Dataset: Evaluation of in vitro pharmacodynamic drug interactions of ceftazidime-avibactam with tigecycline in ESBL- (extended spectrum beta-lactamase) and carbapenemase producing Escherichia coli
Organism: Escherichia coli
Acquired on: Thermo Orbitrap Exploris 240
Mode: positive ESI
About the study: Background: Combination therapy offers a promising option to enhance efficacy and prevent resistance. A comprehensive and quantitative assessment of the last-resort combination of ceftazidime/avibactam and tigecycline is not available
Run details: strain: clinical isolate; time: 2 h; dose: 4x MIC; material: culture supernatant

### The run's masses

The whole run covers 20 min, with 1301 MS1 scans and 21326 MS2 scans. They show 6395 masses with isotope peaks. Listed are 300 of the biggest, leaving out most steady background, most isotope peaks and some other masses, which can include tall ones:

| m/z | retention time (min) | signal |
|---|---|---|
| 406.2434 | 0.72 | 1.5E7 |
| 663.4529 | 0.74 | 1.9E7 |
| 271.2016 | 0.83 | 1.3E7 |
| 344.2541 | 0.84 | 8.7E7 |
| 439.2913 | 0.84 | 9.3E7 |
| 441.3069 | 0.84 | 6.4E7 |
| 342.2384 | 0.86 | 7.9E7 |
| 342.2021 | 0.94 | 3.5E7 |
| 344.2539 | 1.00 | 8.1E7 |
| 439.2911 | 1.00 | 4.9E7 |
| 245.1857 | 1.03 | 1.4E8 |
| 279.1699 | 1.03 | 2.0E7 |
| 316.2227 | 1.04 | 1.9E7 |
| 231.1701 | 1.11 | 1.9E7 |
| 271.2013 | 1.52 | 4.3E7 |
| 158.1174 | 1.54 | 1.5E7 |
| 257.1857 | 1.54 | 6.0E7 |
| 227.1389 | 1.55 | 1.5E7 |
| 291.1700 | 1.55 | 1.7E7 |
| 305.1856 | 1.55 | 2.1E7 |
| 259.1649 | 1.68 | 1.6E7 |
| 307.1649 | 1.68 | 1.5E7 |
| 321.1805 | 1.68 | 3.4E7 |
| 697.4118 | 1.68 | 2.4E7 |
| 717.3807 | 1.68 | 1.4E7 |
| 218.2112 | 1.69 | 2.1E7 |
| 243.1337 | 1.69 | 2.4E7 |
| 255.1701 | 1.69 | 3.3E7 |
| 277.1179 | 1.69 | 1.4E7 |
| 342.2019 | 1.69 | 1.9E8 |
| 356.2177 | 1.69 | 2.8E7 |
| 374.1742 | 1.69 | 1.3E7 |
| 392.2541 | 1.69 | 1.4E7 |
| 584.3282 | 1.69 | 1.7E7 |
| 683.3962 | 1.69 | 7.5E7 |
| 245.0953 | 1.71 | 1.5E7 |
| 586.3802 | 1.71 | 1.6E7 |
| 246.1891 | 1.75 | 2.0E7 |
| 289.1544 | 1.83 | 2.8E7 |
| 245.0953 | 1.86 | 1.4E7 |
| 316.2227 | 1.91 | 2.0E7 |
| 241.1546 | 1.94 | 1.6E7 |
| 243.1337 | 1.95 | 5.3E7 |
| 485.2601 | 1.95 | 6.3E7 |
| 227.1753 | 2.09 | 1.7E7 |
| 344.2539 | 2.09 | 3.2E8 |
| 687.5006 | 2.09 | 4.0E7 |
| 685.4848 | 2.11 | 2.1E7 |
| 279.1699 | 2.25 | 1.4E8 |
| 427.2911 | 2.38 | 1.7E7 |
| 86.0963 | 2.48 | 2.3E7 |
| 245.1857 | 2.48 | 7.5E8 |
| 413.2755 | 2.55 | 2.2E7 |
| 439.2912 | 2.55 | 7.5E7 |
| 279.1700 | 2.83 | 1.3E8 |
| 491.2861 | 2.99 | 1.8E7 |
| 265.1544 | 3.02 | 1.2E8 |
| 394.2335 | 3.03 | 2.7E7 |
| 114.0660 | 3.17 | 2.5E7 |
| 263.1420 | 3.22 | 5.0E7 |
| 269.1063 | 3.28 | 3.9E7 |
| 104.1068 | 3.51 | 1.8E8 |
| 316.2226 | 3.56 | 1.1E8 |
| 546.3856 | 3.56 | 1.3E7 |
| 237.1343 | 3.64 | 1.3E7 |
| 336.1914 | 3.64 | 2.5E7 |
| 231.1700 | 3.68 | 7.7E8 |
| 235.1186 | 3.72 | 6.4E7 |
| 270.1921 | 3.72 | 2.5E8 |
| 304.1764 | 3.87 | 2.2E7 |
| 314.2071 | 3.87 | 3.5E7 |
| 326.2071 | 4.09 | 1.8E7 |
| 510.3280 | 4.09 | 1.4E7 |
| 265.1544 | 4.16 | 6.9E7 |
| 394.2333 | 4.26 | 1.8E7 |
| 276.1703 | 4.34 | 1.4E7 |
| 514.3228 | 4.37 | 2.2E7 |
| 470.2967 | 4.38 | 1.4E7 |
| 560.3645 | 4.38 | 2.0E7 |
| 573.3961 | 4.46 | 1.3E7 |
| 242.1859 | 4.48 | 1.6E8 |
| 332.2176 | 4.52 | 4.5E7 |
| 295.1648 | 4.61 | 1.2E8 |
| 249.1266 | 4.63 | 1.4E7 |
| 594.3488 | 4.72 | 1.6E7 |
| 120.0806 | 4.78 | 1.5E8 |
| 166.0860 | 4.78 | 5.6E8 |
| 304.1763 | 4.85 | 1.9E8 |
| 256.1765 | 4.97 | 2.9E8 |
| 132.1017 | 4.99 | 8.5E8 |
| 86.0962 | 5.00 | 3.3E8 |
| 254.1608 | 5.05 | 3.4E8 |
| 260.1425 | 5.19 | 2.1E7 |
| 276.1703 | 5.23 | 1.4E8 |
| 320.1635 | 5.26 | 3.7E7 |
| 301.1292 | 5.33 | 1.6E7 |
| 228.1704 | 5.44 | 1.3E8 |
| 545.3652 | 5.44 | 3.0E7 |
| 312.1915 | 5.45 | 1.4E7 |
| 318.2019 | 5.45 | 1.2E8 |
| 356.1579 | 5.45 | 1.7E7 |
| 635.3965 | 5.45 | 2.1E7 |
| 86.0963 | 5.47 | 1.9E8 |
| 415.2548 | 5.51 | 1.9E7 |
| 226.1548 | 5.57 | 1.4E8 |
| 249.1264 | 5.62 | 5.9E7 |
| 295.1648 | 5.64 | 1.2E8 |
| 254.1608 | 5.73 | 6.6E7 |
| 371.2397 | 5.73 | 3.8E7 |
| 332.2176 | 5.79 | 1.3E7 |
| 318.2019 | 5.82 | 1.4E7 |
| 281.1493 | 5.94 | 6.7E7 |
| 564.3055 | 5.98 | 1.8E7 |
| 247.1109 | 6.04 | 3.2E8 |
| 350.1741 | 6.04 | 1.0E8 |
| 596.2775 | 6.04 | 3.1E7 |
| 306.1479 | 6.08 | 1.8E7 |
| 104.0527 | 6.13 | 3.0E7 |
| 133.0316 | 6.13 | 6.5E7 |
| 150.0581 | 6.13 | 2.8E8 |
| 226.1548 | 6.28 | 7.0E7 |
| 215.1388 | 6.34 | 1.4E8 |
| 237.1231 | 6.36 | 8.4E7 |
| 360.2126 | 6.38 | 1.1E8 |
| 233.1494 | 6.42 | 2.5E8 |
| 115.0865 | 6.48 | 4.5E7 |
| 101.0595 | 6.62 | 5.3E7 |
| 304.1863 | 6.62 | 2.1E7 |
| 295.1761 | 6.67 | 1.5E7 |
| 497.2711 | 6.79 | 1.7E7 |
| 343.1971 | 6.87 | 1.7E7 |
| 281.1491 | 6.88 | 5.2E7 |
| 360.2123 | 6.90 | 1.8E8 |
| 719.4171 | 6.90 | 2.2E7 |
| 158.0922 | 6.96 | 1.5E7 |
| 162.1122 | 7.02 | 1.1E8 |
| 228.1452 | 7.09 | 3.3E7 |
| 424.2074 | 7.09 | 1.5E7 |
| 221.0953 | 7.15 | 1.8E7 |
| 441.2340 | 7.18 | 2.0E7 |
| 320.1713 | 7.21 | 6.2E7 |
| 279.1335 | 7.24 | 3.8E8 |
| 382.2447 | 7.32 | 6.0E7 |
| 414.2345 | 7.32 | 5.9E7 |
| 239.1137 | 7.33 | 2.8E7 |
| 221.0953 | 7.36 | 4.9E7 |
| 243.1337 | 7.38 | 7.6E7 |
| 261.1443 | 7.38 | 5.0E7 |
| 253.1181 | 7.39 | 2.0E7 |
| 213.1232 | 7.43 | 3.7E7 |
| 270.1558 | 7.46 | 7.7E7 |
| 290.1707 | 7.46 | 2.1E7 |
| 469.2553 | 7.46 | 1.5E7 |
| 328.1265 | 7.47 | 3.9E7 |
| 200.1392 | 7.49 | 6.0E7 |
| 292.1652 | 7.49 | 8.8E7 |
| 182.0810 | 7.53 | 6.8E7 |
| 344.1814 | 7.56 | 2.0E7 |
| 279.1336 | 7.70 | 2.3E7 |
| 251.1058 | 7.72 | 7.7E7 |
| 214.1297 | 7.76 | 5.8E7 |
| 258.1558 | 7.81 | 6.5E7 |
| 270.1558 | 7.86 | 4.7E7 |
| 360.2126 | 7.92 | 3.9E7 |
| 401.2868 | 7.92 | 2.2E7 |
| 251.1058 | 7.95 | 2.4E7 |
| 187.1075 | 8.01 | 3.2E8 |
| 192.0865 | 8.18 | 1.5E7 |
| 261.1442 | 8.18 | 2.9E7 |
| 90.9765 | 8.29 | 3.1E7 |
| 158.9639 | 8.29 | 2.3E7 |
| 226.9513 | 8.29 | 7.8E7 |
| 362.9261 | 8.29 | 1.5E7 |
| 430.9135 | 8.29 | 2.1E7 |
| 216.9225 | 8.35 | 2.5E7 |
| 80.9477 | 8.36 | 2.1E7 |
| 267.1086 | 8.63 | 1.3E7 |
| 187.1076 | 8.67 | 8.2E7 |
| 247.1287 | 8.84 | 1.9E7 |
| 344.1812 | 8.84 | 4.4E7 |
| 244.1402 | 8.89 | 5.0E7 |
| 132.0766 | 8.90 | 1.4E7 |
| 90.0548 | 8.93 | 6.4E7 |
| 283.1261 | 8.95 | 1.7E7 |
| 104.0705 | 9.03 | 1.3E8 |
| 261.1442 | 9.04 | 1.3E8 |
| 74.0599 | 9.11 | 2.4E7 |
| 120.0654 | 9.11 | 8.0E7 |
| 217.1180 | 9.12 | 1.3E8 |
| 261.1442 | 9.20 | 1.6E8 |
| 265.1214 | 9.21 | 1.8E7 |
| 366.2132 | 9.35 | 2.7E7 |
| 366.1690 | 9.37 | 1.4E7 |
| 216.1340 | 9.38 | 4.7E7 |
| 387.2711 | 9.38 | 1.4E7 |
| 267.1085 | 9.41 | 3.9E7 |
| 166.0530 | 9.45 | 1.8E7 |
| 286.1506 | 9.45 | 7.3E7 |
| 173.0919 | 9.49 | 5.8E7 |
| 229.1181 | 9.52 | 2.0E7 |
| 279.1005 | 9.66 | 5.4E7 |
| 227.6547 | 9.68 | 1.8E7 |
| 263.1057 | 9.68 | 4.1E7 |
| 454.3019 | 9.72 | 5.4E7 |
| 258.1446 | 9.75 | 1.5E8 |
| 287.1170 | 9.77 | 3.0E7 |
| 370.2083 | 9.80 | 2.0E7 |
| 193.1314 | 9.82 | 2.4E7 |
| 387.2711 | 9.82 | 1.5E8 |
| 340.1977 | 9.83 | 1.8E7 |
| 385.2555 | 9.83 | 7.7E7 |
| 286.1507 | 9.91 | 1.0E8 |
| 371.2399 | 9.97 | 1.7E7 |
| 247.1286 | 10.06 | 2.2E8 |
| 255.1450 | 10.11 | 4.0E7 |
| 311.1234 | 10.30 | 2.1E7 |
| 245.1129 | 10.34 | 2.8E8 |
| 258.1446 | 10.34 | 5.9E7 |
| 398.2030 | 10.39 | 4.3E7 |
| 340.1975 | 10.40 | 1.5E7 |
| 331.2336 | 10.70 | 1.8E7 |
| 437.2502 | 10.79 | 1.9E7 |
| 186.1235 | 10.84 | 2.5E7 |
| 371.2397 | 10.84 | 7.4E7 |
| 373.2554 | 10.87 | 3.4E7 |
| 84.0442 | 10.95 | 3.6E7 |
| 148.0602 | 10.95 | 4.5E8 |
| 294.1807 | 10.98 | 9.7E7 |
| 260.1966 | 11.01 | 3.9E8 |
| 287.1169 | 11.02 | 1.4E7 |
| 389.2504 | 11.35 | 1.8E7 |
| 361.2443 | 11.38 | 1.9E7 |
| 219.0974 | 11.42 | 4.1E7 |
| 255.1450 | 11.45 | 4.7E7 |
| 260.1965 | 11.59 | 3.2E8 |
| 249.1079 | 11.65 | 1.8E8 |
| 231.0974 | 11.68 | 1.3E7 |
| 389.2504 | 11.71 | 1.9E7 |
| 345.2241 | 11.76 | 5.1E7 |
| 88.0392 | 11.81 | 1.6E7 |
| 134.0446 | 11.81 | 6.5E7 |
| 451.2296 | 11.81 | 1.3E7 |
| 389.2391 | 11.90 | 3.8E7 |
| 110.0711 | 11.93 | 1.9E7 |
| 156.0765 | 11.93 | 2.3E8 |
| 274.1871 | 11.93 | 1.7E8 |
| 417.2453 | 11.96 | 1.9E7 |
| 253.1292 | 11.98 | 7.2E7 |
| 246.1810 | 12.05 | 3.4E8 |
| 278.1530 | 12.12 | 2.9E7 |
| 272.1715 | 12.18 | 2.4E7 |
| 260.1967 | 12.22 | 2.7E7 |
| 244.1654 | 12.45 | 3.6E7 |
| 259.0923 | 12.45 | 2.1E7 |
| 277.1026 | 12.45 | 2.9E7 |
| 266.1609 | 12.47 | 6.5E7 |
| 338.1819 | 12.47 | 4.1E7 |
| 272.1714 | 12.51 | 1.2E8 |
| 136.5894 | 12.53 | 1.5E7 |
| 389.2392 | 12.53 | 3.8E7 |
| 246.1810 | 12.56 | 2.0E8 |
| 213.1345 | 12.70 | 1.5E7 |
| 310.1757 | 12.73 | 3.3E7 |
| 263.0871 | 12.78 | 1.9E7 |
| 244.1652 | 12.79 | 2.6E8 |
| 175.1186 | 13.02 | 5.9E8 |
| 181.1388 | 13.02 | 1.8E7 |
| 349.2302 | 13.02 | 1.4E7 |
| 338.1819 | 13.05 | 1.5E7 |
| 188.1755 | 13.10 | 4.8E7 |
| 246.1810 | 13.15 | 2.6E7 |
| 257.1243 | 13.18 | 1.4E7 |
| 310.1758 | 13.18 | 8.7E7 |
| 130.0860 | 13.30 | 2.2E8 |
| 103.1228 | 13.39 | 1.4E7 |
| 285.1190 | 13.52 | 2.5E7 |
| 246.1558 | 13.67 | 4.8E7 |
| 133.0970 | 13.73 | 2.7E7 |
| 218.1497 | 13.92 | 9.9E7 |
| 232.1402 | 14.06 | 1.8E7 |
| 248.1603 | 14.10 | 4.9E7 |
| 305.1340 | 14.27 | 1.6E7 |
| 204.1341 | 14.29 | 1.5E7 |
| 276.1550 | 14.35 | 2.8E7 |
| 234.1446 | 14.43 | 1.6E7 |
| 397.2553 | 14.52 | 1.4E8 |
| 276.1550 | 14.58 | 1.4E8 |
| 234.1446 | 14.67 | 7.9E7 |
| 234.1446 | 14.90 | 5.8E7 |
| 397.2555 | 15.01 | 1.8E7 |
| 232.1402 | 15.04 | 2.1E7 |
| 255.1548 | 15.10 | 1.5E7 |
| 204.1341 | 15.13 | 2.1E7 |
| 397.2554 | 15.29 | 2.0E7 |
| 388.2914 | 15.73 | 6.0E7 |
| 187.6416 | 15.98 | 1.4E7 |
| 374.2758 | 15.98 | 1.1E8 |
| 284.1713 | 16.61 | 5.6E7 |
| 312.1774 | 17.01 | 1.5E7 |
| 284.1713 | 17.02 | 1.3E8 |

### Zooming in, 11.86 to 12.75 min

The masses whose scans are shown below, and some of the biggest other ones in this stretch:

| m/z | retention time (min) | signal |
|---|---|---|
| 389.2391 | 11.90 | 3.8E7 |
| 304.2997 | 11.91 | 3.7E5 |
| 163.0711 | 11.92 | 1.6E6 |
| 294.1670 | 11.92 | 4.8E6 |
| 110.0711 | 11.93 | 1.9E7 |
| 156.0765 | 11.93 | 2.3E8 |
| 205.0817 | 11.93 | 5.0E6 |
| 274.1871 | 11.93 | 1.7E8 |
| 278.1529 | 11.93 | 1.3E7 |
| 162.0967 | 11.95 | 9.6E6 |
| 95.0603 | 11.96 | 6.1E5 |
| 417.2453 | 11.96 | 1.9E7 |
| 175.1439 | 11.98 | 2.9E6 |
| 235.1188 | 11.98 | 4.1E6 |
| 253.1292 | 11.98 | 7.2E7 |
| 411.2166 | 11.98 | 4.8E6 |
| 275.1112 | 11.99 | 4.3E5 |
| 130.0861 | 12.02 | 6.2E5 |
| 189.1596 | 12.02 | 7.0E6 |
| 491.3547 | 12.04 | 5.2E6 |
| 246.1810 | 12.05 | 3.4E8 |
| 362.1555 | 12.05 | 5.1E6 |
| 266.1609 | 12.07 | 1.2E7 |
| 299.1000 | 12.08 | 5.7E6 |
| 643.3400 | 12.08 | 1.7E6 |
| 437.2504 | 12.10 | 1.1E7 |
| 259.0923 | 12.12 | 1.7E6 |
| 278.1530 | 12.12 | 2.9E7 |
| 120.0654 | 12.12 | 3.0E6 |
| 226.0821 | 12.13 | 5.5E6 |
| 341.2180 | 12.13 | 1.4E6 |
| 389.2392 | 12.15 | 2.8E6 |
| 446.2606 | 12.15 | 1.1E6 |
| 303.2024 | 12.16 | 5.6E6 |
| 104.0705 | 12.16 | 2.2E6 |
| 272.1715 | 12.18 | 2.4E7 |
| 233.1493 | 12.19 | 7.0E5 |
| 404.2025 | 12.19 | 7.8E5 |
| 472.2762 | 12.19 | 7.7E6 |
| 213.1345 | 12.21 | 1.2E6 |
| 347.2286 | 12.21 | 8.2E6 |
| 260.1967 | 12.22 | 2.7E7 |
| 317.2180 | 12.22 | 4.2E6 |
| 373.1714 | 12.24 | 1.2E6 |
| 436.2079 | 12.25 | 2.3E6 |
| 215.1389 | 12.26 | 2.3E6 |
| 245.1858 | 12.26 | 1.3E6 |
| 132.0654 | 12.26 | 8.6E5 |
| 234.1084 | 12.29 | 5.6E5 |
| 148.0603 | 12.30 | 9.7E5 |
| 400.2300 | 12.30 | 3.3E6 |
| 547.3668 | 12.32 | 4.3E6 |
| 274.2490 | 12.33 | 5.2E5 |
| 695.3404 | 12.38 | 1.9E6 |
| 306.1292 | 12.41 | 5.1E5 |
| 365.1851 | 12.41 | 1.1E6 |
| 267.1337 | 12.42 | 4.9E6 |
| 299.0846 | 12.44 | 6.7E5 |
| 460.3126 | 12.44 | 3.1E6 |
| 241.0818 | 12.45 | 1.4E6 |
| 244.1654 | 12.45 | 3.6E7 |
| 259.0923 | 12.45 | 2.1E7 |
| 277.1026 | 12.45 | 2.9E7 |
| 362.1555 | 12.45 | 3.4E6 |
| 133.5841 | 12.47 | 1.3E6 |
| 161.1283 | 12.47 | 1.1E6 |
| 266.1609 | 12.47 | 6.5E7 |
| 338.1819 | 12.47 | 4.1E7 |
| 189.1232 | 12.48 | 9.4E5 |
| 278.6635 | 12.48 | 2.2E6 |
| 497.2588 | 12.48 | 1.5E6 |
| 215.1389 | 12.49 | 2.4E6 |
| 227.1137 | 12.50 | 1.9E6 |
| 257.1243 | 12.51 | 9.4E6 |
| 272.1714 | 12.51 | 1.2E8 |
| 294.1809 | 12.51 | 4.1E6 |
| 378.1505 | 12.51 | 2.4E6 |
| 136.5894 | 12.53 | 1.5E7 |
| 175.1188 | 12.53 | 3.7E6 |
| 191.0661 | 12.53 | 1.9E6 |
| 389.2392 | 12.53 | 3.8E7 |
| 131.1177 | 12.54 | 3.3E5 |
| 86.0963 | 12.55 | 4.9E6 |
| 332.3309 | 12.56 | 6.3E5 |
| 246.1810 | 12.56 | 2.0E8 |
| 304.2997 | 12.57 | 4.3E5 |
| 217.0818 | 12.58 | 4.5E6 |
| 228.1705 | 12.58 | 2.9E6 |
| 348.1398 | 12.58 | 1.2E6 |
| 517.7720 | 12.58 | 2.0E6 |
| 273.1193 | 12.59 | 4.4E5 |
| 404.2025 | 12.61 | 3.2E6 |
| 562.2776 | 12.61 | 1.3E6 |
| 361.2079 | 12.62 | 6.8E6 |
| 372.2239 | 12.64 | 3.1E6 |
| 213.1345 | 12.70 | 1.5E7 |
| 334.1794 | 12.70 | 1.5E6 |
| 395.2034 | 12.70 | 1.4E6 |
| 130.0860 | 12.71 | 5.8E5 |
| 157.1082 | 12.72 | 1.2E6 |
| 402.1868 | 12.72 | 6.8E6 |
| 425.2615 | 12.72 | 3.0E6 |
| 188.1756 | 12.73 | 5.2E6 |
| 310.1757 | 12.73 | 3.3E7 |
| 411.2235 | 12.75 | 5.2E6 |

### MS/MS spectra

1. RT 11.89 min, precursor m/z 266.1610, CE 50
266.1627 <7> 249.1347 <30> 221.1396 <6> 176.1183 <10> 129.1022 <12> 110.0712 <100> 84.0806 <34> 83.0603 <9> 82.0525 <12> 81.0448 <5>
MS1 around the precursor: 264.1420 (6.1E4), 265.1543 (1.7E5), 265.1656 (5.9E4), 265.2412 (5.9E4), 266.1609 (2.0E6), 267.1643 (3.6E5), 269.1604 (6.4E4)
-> Composition C12H20N5O2+; not identified further.
Assigned peaks:
  81.0448: C4H5N2+
  83.0603: C4H7N2+
  84.0806: C5H10N+
  110.0712: C5H8N3+
  129.1022: C6H13N2O+
  176.1183: C10H14N3+ (loss of C2H6N2O2)
  249.1347: C12H17N4O2+ (loss of NH3)
  266.1627: precursor

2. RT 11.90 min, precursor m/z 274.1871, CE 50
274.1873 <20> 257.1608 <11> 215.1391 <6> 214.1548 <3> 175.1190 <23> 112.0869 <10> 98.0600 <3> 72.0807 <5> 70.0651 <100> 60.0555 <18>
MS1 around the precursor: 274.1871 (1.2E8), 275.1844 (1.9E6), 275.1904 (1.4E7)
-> C11H24N5O3+; most likely C11H23N5O3 as [M+H]+. No structure assigned. Likely class: Carboxylic acids and derivatives.
Assigned peaks:
  70.0651: C4H8N+
  72.0807: C4H10N+
  112.0869: C5H10N3+
  175.1190: C6H15N4O2+ (loss of C5H9NO)
  215.1391: C10H19N2O3+ (loss of CH5N3)
  257.1608: C11H21N4O3+ (loss of NH3)
  274.1873: precursor
Chance of each structure for C11H23N5O3 [M+H]+:
  Arg-Val, CC(C)C(NC(=O)C(N)CCCNC(=N)N)C(=O)O, p=0.16
  other, p=0.84

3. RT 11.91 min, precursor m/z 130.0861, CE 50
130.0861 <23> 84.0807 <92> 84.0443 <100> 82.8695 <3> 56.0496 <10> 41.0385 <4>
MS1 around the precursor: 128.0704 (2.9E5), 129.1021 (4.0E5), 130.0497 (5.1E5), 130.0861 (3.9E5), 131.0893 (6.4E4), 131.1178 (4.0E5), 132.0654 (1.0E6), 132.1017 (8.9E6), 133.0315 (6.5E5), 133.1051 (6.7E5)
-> C6H12NO2+; most likely C6H11NO2 as [M+H]+. No structure assigned.
Assigned peaks:
  41.0385: C3H5+ (loss of C3H7NO2)
  56.0496: C3H6N+ (loss of C3H6O2)
  84.0443: C4H6NO+ (loss of C2H6O)
  84.0807: C5H10N+ (loss of CH2O2)
  130.0861: precursor
Chance of each structure for C6H11NO2 [M+H]+:
  Pipecolic acid, O=C(O)C1CCCCN1, p=0.35
  other, p=0.65

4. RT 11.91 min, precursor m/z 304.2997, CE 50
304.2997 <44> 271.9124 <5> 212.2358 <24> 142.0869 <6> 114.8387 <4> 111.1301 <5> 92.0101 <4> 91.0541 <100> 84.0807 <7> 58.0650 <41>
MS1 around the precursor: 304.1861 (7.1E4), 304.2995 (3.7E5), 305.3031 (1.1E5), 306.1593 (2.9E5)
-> Benzododecinium, CCCCCCCCCCCC[N+](C)(C)Cc1ccccc1 or a close isomer (C21H38N, [M]+).
Assigned peaks:
  58.0650: C3H8N+
  84.0807: C5H10N+
  91.0541: C7H7+
  304.2997: precursor

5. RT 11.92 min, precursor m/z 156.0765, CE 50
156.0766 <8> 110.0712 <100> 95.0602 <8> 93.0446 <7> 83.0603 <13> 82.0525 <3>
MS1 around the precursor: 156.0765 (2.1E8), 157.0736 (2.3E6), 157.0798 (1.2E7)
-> [M+H]+, C6H9N3O2, NC(Cc1cnc[nH]1)C(=O)O, histidine [level 2].
Assigned peaks:
  83.0603: C4H7N2+ (loss of C2H3NO2)
  93.0446: C5H5N2+ (loss of CH5NO2)
  95.0602: C5H7N2+ (loss of CH3NO2)
  110.0712: C5H8N3+ histidine immonium
  156.0766: precursor

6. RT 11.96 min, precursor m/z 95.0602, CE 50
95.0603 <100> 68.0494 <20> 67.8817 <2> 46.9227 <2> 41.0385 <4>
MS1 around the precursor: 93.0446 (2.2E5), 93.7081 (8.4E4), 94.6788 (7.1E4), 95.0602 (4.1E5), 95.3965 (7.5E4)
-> C5H7N2+; most likely C5H6N2 as [M+H]+. No structure assigned.
Assigned peaks:
  41.0385: C3H5+ (loss of C2H2N2)
  68.0494: C4H6N+ (loss of HCN)
  95.0603: precursor

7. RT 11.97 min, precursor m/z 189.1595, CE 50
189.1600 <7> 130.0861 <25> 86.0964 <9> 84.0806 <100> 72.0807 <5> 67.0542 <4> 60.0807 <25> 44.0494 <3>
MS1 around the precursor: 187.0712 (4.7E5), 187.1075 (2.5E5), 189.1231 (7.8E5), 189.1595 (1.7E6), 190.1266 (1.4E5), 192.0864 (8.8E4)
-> C9H20N2O2, seen as [M+H]+. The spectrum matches Nepsilon,nepsilon,nepsilon-trimethyllysine, C[N+](C)(C)CCCCC(N)C(=O)[O-] (MSI level 2).
Assigned peaks:
  60.0807: C3H10N+ protonated trimethylamine
  67.0542: C5H7+
  84.0806: C5H10N+
  86.0964: C5H12N+
  130.0861: C6H12NO2+ (loss of C3H9N)
  189.1600: precursor

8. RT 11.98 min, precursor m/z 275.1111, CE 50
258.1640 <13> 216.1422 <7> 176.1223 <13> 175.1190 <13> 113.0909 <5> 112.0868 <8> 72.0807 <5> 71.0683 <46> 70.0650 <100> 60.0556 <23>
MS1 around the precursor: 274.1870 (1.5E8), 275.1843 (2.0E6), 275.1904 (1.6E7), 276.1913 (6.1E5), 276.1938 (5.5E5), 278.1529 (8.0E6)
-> [M+Na]+ of C11H16N4O3; probably Pro-His, O=C(O)C(Cc1cnc[nH]1)NC(=O)C1CCCN1 or a near isomer. This ion alone may not settle the call. The spectrum may be mixed.
Assigned peaks:
  70.0650: C4H8N+
  72.0807: C4H10N+
  112.0868: C5H10N3+

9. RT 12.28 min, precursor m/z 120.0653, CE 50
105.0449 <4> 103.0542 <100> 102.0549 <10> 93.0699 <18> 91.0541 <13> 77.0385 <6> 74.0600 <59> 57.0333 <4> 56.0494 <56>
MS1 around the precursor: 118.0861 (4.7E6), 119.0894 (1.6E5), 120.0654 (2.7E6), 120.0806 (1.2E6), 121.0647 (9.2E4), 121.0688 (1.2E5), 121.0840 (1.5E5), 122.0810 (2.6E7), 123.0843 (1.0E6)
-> Composition C4H10NO3+; not identified further.

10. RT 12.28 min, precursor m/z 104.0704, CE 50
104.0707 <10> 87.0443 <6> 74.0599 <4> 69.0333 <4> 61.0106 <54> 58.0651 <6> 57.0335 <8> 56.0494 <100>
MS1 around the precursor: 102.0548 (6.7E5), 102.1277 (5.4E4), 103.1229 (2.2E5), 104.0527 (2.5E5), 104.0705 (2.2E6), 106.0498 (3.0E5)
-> C4H10NO2+; most likely C4H9NO2 as [M+H]+. No structure assigned.
Assigned peaks:
  56.0494: C3H6N+ (loss of CH4O2)
  57.0335: C3H5O+ (loss of CH5NO)
  58.0651: C3H8N+ (loss of CH2O2)
  74.0599: C3H8NO+ (loss of CH2O)
  87.0443: C4H7O2+ (loss of NH3)
  104.0707: precursor
Chance of each structure for C4H9NO2 [M+H]+:
  (3-aminooxetan-3-yl)methanol, NC1(CO)COC1, p=0.11
  other, p=0.89

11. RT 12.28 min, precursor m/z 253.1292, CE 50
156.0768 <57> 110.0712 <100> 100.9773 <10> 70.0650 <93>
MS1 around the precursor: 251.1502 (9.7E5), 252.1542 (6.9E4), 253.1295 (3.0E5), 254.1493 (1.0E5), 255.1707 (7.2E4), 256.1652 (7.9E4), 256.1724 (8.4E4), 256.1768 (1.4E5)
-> This mass peaks at the same time as that of scan 8, and the two masses fit one molecule, C11H16N4O3, as [M+Na]+ there and [M+H]+ here. [M+H]+ of C11H16N4O3; probably Pro-His, O=C(O)C(Cc1cnc[nH]1)NC(=O)C1CCCN1 or a near isomer.
Assigned peaks:
  70.0650: C4H8N+
  110.0712: C5H8N3+
  156.0768: C6H10N3O2+ (loss of C5H7NO)

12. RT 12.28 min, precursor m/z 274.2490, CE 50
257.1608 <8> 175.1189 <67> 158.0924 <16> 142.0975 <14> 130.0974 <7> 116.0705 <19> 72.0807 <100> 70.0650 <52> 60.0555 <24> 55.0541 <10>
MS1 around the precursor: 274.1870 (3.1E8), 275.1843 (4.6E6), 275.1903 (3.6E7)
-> Small ions: 130.0974 C5H12N3O+, 116.0705 C5H10NO2+, 72.0807 C4H10N+, 70.0650 C4H8N+, 55.0541 C4H7+. The spectrum may be mixed.

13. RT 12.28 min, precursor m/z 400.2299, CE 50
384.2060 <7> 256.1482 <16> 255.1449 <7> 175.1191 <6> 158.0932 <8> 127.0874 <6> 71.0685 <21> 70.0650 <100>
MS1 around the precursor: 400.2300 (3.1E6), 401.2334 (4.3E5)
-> C16H30N7O5+; most likely C16H29N7O5 as [M+H]+. No structure assigned. A better scan would help confirm this.
Assigned peaks:
  70.0650: C4H8N+
  127.0874: C6H11N2O+
  175.1191: C6H15N4O2+
  255.1449: C11H19N4O3+

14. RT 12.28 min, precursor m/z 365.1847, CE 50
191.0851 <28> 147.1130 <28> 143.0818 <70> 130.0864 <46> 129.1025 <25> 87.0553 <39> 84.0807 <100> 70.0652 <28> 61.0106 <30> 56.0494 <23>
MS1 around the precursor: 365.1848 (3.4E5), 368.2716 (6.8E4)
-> [M+H]+ of C14H28N4O5S; a weak lead is Ser-Met-Lys, CSCCC(NC(=O)C(N)CO)C(=O)NC(CCCCN)C(=O)O or something close to it.
Assigned peaks:
  56.0494: C3H6N+
  61.0106: C2H5S+
  70.0652: C4H8N+
  84.0807: C5H10N+
  87.0553: C3H7N2O+
  129.1025: C6H13N2O+
  130.0864: C6H12NO2+
  143.0818: C6H11N2O2+
  147.1130: C6H15N2O2+
  191.0851: C7H15N2O2S+

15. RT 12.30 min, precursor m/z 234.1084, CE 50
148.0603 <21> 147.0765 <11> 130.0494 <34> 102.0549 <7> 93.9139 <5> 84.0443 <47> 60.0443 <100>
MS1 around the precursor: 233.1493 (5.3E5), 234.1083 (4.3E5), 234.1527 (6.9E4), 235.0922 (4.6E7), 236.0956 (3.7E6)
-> Small ions: 148.0603 C5H10NO4+, 147.0765 C5H11N2O3+, 130.0494 C5H8NO3+, 102.0549 C4H8NO2+, 84.0443 C4H6NO+, 60.0443 C2H6NO+.

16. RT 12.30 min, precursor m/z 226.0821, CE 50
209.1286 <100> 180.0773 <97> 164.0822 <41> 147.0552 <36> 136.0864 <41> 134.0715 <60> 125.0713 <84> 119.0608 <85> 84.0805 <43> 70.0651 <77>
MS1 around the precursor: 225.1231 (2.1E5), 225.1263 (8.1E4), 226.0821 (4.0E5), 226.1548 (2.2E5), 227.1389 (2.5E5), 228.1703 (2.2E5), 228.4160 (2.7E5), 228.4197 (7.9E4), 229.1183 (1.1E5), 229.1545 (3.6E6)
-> C9H12N3O4+; most likely C9H11N3O4 as [M+H]+. No structure assigned.
Assigned peaks:
  70.0651: C4H8N+
  84.0805: C5H10N+
  119.0608: C7H7N2+
  125.0713: C6H9N2O+
  134.0715: C7H8N3+ (loss of C2H4O4)
  136.0864: C7H10N3+ (loss of C2H2O4)
  147.0552: C8H7N2O+ (loss of CH5NO3)
  164.0822: C8H10N3O+ (loss of CH2O3)
  180.0773: C8H10N3O2+ (loss of CH2O2)
Chance of each structure for C9H11N3O4 [M+H]+:
  3-[(3S)-3-amino-3-carboxypropyl]pyrazine-2-carboxylic acid, NC(CCc1nccnc1C(=O)O)C(=O)O, p=0.09
  2-[5-(2-aminoethyl)-1H-imidazol-2-yl]but-2-enedioic acid, NCCc1cnc(C(=CC(=O)O)C(=O)O)[nH]1, p=0.03
  other, p=0.88

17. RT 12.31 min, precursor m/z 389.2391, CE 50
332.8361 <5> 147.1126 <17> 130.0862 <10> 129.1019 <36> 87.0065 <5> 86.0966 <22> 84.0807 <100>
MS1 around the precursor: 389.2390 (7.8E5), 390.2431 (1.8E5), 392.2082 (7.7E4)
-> [M+H]+ of C17H32N4O6; a weak lead is Lys-Ile-Glu, CCC(C)C(NC(=O)C(N)CCCCN)C(=O)NC(CCC(=O)O)C(=O)O or something close to it. Likely class: Polypeptides.
Assigned peaks:
  84.0807: C5H10N+
  86.0966: C5H12N+
  129.1019: C6H13N2O+
  130.0862: C6H12NO2+
  147.1126: C6H15N2O2+
Chance of each structure for C17H32N4O6 [M+H]+:
  Lys-Ile-Glu, CCC(C)C(NC(=O)C(N)CCCCN)C(=O)NC(CCC(=O)O)C(=O)O, p=0.30
  Lys-Leu-Glu, CC(C)CC(NC(=O)C(N)CCCCN)C(=O)NC(CCC(=O)O)C(=O)O, p=0.11
  other, p=0.59

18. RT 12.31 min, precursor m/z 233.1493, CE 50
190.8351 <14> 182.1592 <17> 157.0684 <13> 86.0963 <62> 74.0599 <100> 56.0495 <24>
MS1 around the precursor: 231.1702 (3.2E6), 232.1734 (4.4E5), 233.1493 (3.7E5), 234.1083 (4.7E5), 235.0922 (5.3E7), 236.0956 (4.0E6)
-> C10H21N2O4+; most likely C10H20N2O4 as [M+H]+. No structure assigned.
Assigned peaks:
  56.0495: C3H6N+
  74.0599: C3H8NO+
  86.0963: C5H12N+

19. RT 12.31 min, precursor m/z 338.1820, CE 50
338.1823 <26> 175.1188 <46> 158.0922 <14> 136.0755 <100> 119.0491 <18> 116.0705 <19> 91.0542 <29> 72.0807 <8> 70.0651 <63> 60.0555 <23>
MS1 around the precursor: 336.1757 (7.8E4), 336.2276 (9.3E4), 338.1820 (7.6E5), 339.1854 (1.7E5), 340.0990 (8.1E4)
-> [M+H]+ of C15H23N5O4; probably Kyotorphin, N=C(N)NCCCC(NC(=O)C(N)Cc1ccc(O)cc1)C(=O)O or a near isomer.
Assigned peaks:
  70.0651: C4H8N+
  72.0807: C4H10N+
  91.0542: C7H7+
  116.0705: C5H10NO2+
  119.0491: C8H7O+
  136.0755: C8H10NO+
  158.0922: C6H12N3O2+
  175.1188: C6H15N4O2+
  338.1823: precursor

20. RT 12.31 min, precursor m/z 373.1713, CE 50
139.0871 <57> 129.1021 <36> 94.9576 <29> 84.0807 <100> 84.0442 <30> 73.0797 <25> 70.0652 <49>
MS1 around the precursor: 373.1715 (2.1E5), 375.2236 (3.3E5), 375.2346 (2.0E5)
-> Ion formula probably C15H25N4O7+.
Assigned peaks:
  70.0652: C4H8N+
  84.0442: C4H6NO+
  84.0807: C5H10N+
  129.1021: C6H13N2O+
  139.0871: C7H11N2O+

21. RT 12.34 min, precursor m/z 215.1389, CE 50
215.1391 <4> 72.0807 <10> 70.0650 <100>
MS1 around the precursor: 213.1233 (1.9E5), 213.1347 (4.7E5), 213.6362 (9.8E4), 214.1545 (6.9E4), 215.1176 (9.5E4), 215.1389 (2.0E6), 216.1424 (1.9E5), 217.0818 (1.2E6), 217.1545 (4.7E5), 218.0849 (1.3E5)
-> [M+H]+ of C10H18N2O3; probably H-Pro-Val-OH, CC(C)C(NC(=O)C1CCCN1)C(=O)O or a near isomer.
Assigned peaks:
  70.0650: C4H8N+
  72.0807: C4H10N+
  215.1391: precursor

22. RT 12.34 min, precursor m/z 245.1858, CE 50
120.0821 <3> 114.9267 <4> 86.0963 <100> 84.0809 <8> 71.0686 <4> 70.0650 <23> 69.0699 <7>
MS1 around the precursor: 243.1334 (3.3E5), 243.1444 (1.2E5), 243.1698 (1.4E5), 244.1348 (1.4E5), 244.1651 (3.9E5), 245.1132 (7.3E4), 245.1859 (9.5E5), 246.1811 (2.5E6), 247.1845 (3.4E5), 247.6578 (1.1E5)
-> [M+H]+ of C12H24N2O3; a weak lead is H-Leu-Ile-OH, CCC(C)C(NC(=O)C(N)CC(C)C)C(=O)O or something close to it. Likely class: Carboxylic acids and derivatives.
Assigned peaks:
  69.0699: C5H9+
  70.0650: C4H8N+
  84.0809: C5H10N+
  86.0963: C5H12N+

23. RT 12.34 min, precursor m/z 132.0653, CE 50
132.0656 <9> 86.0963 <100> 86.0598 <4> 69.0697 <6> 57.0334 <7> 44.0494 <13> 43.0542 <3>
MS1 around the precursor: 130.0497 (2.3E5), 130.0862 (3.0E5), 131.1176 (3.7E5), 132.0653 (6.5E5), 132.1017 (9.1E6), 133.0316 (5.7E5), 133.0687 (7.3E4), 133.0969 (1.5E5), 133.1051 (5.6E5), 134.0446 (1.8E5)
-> Composition C5H10NO3+; not identified further. Much of the strong signal is not assigned to this ion. The spectrum may be mixed.

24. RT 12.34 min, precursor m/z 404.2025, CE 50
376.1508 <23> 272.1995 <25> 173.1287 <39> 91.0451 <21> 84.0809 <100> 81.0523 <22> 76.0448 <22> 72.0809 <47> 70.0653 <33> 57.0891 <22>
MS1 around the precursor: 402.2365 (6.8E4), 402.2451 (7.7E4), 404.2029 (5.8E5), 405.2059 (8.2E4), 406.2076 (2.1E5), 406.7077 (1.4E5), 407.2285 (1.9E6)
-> Small ions: 173.1287 C8H17N2O2+, 84.0809 C5H10N+, 72.0809 C4H10N+, 70.0653 C4H8N+. Candidate ion formulas, none certain: C17H30N3O8+, score 0.13.

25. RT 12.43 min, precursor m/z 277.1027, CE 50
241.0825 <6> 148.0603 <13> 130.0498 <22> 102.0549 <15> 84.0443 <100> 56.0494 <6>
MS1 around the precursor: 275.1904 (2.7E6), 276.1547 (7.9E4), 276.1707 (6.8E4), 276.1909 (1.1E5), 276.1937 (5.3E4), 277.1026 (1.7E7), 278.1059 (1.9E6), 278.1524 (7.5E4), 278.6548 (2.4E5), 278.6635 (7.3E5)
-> [M+H]+ of C10H16N2O7; a weak lead is Glu-glu, NC(CCC(=O)O)C(=O)NC(CCC(=O)O)C(=O)O or something close to it. Likely class: Carboxylic acids and derivatives.
Assigned peaks:
  56.0494: C3H6N+
  84.0443: C4H6NO+
  102.0549: C4H8NO2+
  130.0498: C5H8NO3+
  148.0603: C5H10NO4+
  241.0825: C10H13N2O5+ (loss of 2 H2O)

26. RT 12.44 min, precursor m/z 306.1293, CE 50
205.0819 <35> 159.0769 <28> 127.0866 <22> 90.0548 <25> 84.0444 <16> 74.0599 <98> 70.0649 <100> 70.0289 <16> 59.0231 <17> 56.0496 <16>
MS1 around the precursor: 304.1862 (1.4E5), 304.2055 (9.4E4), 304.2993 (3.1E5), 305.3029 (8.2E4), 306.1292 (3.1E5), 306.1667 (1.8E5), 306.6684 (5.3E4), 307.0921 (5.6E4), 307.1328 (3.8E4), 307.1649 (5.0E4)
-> C11H20N3O7+; most likely C11H19N3O7 as [M+H]+. No structure assigned.
Assigned peaks:
  56.0496: C3H6N+
  70.0289: C3H4NO+
  70.0649: C4H8N+
  74.0599: C3H8NO+
  84.0444: C4H6NO+
  90.0548: C3H8NO2+
  127.0866: C6H11N2O+
  159.0769: C6H11N2O3+
  205.0819: C7H13N2O5+

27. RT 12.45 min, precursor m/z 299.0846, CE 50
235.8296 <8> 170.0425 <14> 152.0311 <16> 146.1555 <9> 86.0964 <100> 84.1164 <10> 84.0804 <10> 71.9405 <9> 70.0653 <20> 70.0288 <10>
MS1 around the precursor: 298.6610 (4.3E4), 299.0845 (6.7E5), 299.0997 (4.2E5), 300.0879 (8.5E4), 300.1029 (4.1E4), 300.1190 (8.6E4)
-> Elutes with scan 25, and the two masses fit one molecule, C10H16N2O7, as [M+H]+ there and [M+Na]+ here. So this ion is probably C10H16N2NaO7+.
Assigned peaks:
  70.0288: C3H4NO+
  70.0653: C4H8N+
  84.0804: C5H10N+
  86.0964: C5H12N+
  152.0311: C5H7NNaO3+
  170.0425: C5H9NNaO4+
Chance of each structure for C10H16N2O7 [M+Na]+:
  .gamma.-Glutamyl-L-glutamic Acid, NC(CCC(=O)NC(CCC(=O)O)C(=O)O)C(=O)O, p=0.24
  Glu-glu, NC(CCC(=O)O)C(=O)NC(CCC(=O)O)C(=O)O, p=0.04
  other, p=0.72

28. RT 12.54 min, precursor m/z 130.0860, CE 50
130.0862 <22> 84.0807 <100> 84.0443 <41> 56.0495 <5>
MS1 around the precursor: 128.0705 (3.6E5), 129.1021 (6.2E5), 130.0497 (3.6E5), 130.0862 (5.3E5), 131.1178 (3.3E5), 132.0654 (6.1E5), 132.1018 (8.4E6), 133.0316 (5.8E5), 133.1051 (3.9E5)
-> Composition C6H12NO2+; not identified further. May be an in-source fragment.
Assigned peaks:
  56.0495: C3H6N+ (loss of C3H6O2)
  84.0443: C4H6NO+ (loss of C2H6O)
  84.0807: C5H10N+ (loss of CH2O2)
  130.0862: precursor

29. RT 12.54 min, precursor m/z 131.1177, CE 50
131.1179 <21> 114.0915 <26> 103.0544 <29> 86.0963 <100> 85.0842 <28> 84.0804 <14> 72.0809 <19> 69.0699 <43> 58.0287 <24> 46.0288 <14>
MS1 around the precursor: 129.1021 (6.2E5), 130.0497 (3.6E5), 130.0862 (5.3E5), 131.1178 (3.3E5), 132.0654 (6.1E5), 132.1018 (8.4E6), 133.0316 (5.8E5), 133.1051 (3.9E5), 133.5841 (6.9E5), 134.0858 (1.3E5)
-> C6H15N2O+; most likely C6H14N2O as [M+H]+. No structure assigned.
Assigned peaks:
  46.0288: CH4NO+ (loss of C5H11N)
  58.0287: C2H4NO+ (loss of C4H11N)
  69.0699: C5H9+ (loss of CH6N2O)
  72.0809: C4H10N+ (loss of C2H5NO)
  84.0804: C5H10N+ (loss of CH5NO)
  86.0963: C5H12N+ (loss of CH3NO)
  114.0915: C6H12NO+ (loss of NH3)
  131.1179: precursor
Chance of each structure for C6H14N2O [M+H]+:
  N-(5-aminopentyl)formamide, NCCCCCNC=O, p=0.45
  other, p=0.55

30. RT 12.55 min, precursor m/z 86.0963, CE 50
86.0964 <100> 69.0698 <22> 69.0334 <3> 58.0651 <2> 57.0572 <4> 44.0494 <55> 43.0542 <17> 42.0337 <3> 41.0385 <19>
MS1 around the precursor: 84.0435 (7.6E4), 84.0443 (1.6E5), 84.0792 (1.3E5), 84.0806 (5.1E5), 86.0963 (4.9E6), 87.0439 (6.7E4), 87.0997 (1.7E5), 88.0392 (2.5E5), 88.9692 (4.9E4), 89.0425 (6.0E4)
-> Composition C5H12N+; not identified further. May be an in-source fragment.
Assigned peaks:
  41.0385: C3H5+ (loss of C2H7N)
  42.0337: C2H4N+ (loss of C3H8)
  43.0542: C3H7+ (loss of C2H5N)
  44.0494: C2H6N+ (loss of C3H6)
  58.0651: C3H8N+ (loss of C2H4)
  69.0698: C5H9+ (loss of NH3)
  86.0964: precursor

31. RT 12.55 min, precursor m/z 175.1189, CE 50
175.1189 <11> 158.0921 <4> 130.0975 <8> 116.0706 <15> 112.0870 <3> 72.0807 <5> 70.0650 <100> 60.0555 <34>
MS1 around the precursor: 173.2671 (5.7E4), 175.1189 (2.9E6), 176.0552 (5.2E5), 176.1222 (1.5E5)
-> Level 2: Arginine | C6H14N4O2 | [M+H]+ | C(=N)(N)NCCCC(N)C(=O)O.
Assigned peaks:
  70.0650: C4H8N+
  72.0807: C4H10N+
  112.0870: C5H10N3+ (loss of CH5NO2)
  116.0706: C5H10NO2+ (loss of CH5N3)
  130.0975: C5H12N3O+ (loss of CH3NO)
  158.0921: C6H12N3O2+ (loss of NH3)
  175.1189: precursor

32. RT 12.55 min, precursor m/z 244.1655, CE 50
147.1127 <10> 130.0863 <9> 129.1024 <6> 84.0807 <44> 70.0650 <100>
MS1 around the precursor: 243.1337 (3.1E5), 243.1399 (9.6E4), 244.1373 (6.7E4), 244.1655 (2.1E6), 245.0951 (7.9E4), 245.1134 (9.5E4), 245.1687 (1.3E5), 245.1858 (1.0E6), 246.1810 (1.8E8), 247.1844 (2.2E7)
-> Composition C11H22N3O3+; not identified further.
Assigned peaks:
  70.0650: C4H8N+
  84.0807: C5H10N+
  129.1024: C6H13N2O+
  130.0863: C6H12NO2+
  147.1127: C6H15N2O2+ (loss of C5H7NO)

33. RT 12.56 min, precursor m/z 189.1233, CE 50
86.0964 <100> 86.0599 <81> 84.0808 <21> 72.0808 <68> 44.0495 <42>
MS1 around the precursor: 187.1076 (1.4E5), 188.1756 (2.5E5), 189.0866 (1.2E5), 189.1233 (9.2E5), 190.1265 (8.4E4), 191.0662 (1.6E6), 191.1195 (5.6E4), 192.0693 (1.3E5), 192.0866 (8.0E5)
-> Composition C8H17N2O3+; not identified further. May be an in-source fragment.
Assigned peaks:
  44.0495: C2H6N+
  72.0808: C4H10N+
  84.0808: C5H10N+
  86.0599: C4H8NO+
  86.0964: C5H12N+

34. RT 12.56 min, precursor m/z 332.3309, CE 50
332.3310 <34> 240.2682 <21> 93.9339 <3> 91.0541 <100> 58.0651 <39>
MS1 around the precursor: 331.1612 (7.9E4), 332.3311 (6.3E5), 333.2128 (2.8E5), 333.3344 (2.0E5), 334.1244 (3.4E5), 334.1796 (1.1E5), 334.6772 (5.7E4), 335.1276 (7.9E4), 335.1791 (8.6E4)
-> Composition C23H42N+; not identified further.
Assigned peaks:
  58.0651: C3H8N+
  91.0541: C7H7+
  240.2682: C16H34N+ (loss of C7H8)
  332.3310: precursor

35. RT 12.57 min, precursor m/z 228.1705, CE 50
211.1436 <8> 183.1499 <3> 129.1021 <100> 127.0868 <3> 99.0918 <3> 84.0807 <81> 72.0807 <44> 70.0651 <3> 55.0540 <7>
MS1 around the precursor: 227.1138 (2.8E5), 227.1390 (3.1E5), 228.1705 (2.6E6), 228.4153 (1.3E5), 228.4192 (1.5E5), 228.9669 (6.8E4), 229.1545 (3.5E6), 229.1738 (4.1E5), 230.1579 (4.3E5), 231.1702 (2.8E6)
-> Composition C11H22N3O2+; not identified further.
Assigned peaks:
  55.0540: C4H7+
  72.0807: C4H10N+
  84.0807: C5H10N+
  129.1021: C6H13N2O+ (loss of C5H9NO)
  211.1436: C11H19N2O2+ (loss of NH3)

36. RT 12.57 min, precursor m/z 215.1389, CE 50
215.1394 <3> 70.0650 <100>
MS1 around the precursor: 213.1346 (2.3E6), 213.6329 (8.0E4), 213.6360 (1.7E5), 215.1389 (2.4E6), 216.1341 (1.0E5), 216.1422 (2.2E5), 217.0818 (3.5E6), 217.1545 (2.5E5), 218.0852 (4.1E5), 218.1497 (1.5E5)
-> Composition C10H19N2O3+; not identified further. Likely class: Carboxylic acids and derivatives. May be an in-source fragment.
Assigned peaks:
  70.0650: C4H8N+
  215.1394: precursor

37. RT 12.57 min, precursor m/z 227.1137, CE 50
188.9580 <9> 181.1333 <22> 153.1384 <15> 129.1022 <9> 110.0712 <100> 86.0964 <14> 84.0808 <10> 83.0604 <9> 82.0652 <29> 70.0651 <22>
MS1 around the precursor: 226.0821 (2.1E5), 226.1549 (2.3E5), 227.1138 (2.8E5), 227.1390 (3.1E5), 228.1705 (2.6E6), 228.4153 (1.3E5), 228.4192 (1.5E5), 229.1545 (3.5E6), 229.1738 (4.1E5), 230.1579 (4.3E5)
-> Composition C9H15N4O3+; not identified further. May be an in-source fragment.
Assigned peaks:
  70.0651: C4H8N+
  82.0652: C5H8N+
  83.0604: C4H7N2+
  84.0808: C5H10N+
  86.0964: C5H12N+
  110.0712: C5H8N3+
  129.1022: C6H13N2O+ (loss of C3H2N2O2)

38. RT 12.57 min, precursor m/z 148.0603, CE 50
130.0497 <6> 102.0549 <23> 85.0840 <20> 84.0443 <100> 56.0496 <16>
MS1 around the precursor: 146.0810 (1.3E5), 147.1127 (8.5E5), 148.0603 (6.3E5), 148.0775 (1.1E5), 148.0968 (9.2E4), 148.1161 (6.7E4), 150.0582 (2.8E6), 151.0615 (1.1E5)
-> Composition C5H10NO4+; not identified further. Likely class: Carboxylic acids and derivatives.
Assigned peaks:
  56.0496: C3H6N+ (loss of C2H4O4)
  84.0443: C4H6NO+ (loss of CH2O2 + H2O)
  102.0549: C4H8NO2+ (loss of CH2O2)
  130.0497: C5H8NO3+ (loss of H2O)

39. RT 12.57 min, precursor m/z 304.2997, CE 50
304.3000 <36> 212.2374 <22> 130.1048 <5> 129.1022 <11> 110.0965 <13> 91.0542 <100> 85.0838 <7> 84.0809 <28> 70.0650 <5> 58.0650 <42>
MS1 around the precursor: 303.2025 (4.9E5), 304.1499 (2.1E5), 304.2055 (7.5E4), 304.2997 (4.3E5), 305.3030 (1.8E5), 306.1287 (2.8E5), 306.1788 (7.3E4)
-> Composition C21H38N+; not identified further. Likely class: Benzene and substituted derivatives.
Assigned peaks:
  58.0650: C3H8N+
  70.0650: C4H8N+
  84.0809: C5H10N+
  91.0542: C7H7+
  110.0965: C7H12N+
  212.2374: C14H30N+ (loss of C7H8)
  304.3000: precursor

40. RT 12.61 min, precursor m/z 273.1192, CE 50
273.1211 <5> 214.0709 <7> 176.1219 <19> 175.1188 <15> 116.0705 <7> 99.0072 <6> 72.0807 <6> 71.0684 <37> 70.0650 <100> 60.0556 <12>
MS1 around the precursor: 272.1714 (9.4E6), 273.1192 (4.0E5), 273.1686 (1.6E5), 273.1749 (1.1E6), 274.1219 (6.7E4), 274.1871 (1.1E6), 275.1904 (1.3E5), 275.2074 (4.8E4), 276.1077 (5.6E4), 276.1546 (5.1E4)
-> Small ions: 116.0705 C5H10NO2+, 99.0072 C4H3O3+, 72.0807 C4H10N+, 70.0650 C4H8N+. The spectrum may be mixed.

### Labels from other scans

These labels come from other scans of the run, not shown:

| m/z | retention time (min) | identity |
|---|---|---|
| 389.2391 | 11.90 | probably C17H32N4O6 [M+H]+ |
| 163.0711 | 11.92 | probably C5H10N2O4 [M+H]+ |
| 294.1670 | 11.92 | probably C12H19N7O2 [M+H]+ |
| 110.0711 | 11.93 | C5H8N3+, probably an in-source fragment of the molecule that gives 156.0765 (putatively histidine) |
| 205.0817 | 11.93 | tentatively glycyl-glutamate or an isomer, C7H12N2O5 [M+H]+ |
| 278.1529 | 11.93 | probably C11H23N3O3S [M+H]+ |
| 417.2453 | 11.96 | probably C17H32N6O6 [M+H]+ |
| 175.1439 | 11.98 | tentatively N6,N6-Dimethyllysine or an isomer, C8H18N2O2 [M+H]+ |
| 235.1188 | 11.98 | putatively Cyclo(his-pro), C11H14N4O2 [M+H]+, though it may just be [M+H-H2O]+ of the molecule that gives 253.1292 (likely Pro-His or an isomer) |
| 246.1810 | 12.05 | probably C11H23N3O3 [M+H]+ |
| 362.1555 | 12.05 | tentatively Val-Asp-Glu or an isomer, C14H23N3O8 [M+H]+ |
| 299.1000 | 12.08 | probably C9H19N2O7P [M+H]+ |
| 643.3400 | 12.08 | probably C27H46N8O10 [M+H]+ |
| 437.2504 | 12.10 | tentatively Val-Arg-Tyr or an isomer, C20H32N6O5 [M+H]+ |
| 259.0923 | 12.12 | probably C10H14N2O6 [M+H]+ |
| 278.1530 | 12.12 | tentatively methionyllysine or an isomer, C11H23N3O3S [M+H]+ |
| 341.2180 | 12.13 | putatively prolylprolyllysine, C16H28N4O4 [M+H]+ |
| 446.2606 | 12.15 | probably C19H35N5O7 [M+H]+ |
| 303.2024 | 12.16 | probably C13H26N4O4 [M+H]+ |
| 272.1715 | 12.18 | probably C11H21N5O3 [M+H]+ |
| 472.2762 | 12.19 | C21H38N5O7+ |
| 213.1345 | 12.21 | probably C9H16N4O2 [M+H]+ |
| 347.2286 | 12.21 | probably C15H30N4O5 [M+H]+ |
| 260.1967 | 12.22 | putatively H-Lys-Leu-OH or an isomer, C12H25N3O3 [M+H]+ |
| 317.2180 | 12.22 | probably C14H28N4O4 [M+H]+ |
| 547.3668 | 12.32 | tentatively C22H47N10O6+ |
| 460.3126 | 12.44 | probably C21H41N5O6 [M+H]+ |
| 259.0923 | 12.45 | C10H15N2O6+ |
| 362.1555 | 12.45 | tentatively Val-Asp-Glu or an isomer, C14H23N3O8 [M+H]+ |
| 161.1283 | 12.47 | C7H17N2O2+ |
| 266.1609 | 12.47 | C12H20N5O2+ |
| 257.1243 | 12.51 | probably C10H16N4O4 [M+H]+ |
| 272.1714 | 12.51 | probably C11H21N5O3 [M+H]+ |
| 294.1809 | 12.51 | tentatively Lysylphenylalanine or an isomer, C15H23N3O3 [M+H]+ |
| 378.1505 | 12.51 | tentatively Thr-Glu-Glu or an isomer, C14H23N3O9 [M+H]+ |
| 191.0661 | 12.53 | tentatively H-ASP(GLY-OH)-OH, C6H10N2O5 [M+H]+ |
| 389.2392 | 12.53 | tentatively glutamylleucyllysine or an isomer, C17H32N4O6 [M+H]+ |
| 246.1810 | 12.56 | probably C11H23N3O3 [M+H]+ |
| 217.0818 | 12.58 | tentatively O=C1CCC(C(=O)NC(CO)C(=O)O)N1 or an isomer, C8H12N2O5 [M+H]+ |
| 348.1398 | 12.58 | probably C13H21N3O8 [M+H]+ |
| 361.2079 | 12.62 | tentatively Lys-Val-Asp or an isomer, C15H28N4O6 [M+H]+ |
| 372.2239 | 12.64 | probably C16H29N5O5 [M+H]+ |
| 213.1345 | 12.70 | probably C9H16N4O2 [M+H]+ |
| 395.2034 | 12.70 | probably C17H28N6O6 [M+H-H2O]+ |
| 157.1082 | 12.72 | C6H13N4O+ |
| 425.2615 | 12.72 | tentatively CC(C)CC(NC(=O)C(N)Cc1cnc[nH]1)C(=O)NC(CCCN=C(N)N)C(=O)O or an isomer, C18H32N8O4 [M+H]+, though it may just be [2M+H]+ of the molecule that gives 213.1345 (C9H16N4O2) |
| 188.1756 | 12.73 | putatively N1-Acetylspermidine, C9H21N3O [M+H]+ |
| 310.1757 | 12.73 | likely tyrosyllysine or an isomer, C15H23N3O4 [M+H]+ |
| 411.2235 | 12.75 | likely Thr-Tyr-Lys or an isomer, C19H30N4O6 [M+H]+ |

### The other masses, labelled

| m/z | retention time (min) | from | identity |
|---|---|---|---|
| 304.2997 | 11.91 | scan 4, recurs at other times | Benzododecinium or an isomer, C21H38N [M]+, usually a lab contaminant (perhaps background, or a peak's tail) |
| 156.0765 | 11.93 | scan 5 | putatively histidine, C6H9N3O2 [M+H]+ |
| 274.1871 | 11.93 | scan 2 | probably C11H23N5O3 [M+H]+ |
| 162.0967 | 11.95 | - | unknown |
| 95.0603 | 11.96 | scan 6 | probably C5H6N2 [M+H]+ |
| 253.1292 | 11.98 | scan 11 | likely Pro-His or an isomer, C11H16N4O3 [M+H]+ |
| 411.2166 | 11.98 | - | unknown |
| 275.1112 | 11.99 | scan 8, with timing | probably [M+Na]+ of the molecule that gives 253.1292 (likely Pro-His or an isomer) |
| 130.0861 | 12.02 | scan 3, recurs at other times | probably C6H11NO2 [M+H]+ (perhaps background, or a peak's tail) |
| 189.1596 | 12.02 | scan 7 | putatively Nepsilon,nepsilon,nepsilon-trimethyllysine, C9H20N2O2 [M+H]+ |
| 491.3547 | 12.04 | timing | probably [2M+H]+ of the molecule that gives 246.1810 (C11H23N3O3) |
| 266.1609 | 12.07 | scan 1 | C12H20N5O2+ |
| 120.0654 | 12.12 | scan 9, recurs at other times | probably C4H10NO3+ (perhaps background, or a peak's tail) |
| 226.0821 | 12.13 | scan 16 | probably C9H11N3O4 [M+H]+ |
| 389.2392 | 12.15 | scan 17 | tentatively Lys-Ile-Glu or an isomer, C17H32N4O6 [M+H]+ |
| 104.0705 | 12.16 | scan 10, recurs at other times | probably C4H9NO2 [M+H]+ (perhaps background, or a peak's tail) |
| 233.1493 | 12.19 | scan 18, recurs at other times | probably C10H20N2O4 [M+H]+ (perhaps background, or a peak's tail) |
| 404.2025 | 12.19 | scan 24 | unknown |
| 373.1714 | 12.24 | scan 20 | tentatively C15H25N4O7+ |
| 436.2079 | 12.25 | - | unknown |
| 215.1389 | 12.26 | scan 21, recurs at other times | likely H-Pro-Val-OH or an isomer, C10H18N2O3 [M+H]+ (perhaps background, or a peak's tail) |
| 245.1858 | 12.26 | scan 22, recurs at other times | tentatively H-Leu-Ile-OH or an isomer, C12H24N2O3 [M+H]+ (perhaps background, or a peak's tail) |
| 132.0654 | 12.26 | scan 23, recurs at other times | probably C5H10NO3+ (the spectrum may be mixed) (perhaps background, or a peak's tail) |
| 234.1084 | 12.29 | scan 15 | unknown |
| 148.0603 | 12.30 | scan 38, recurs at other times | C5H10NO4+ (perhaps background, or a peak's tail) |
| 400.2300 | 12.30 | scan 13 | probably C16H29N7O5 [M+H]+ |
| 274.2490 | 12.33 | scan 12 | unknown |
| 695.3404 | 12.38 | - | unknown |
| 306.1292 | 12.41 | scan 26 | probably C11H19N3O7 [M+H]+ |
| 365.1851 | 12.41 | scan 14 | tentatively Ser-Met-Lys or an isomer, C14H28N4O5S [M+H]+ |
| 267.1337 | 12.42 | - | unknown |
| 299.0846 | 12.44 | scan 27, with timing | probably [M+Na]+ of the molecule that gives 277.1026 (tentatively Glu-glu or an isomer) |
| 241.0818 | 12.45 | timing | probably [M+H-2H2O]+ of the molecule that gives 277.1026 (tentatively Glu-glu or an isomer) |
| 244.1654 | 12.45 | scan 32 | C11H22N3O3+ |
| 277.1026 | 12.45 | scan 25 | tentatively Glu-glu or an isomer, C10H16N2O7 [M+H]+ |
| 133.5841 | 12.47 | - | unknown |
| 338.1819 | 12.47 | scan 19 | likely Kyotorphin or an isomer, C15H23N5O4 [M+H]+ |
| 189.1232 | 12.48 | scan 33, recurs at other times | C8H17N2O3+ (perhaps background, or a peak's tail) |
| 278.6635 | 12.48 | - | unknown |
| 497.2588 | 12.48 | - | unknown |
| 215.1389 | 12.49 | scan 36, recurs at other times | C10H19N2O3+ (perhaps background, or a peak's tail) |
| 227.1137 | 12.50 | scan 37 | C9H15N4O3+ |
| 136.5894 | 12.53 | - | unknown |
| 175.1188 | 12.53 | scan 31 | putatively Arginine, C6H14N4O2 [M+H]+ |
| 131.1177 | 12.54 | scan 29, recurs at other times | probably C6H14N2O [M+H]+ (perhaps background, or a peak's tail) |
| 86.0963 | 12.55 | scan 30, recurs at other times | C5H12N+ (perhaps background, or a peak's tail) |
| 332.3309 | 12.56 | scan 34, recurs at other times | C23H42N+ (perhaps background, or a peak's tail) |
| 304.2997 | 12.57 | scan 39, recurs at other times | C21H38N+ (perhaps background, or a peak's tail) |
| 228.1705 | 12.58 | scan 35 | C11H22N3O2+ |
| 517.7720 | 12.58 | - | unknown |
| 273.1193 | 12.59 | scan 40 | unknown |
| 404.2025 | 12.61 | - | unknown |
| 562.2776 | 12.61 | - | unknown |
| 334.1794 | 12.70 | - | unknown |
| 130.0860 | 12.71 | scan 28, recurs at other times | C6H12NO2+ (perhaps background, or a peak's tail) |
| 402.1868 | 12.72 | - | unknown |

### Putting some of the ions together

- At 11.93 min, 2 masses probably come from one molecule, putatively histidine (C6H9N3O2): 156.0765 [M+H]+ and 110.0711 fragment.
- At 11.98 min, 2 masses probably come from one molecule, likely Pro-His or an isomer (C11H16N4O3): 253.1292 [M+H]+ and 275.1112 [M+Na]+.
- At 12.05 min, 2 masses probably come from one molecule, C11H23N3O3: 246.1810 [M+H]+ and 491.3547 [2M+H]+.
- At 12.45 min, 3 masses probably come from one molecule, tentatively Glu-glu or an isomer (C10H16N2O7): 277.1026 [M+H]+, 299.0846 [M+Na]+ and 241.0818 [M+H-2H2O]+.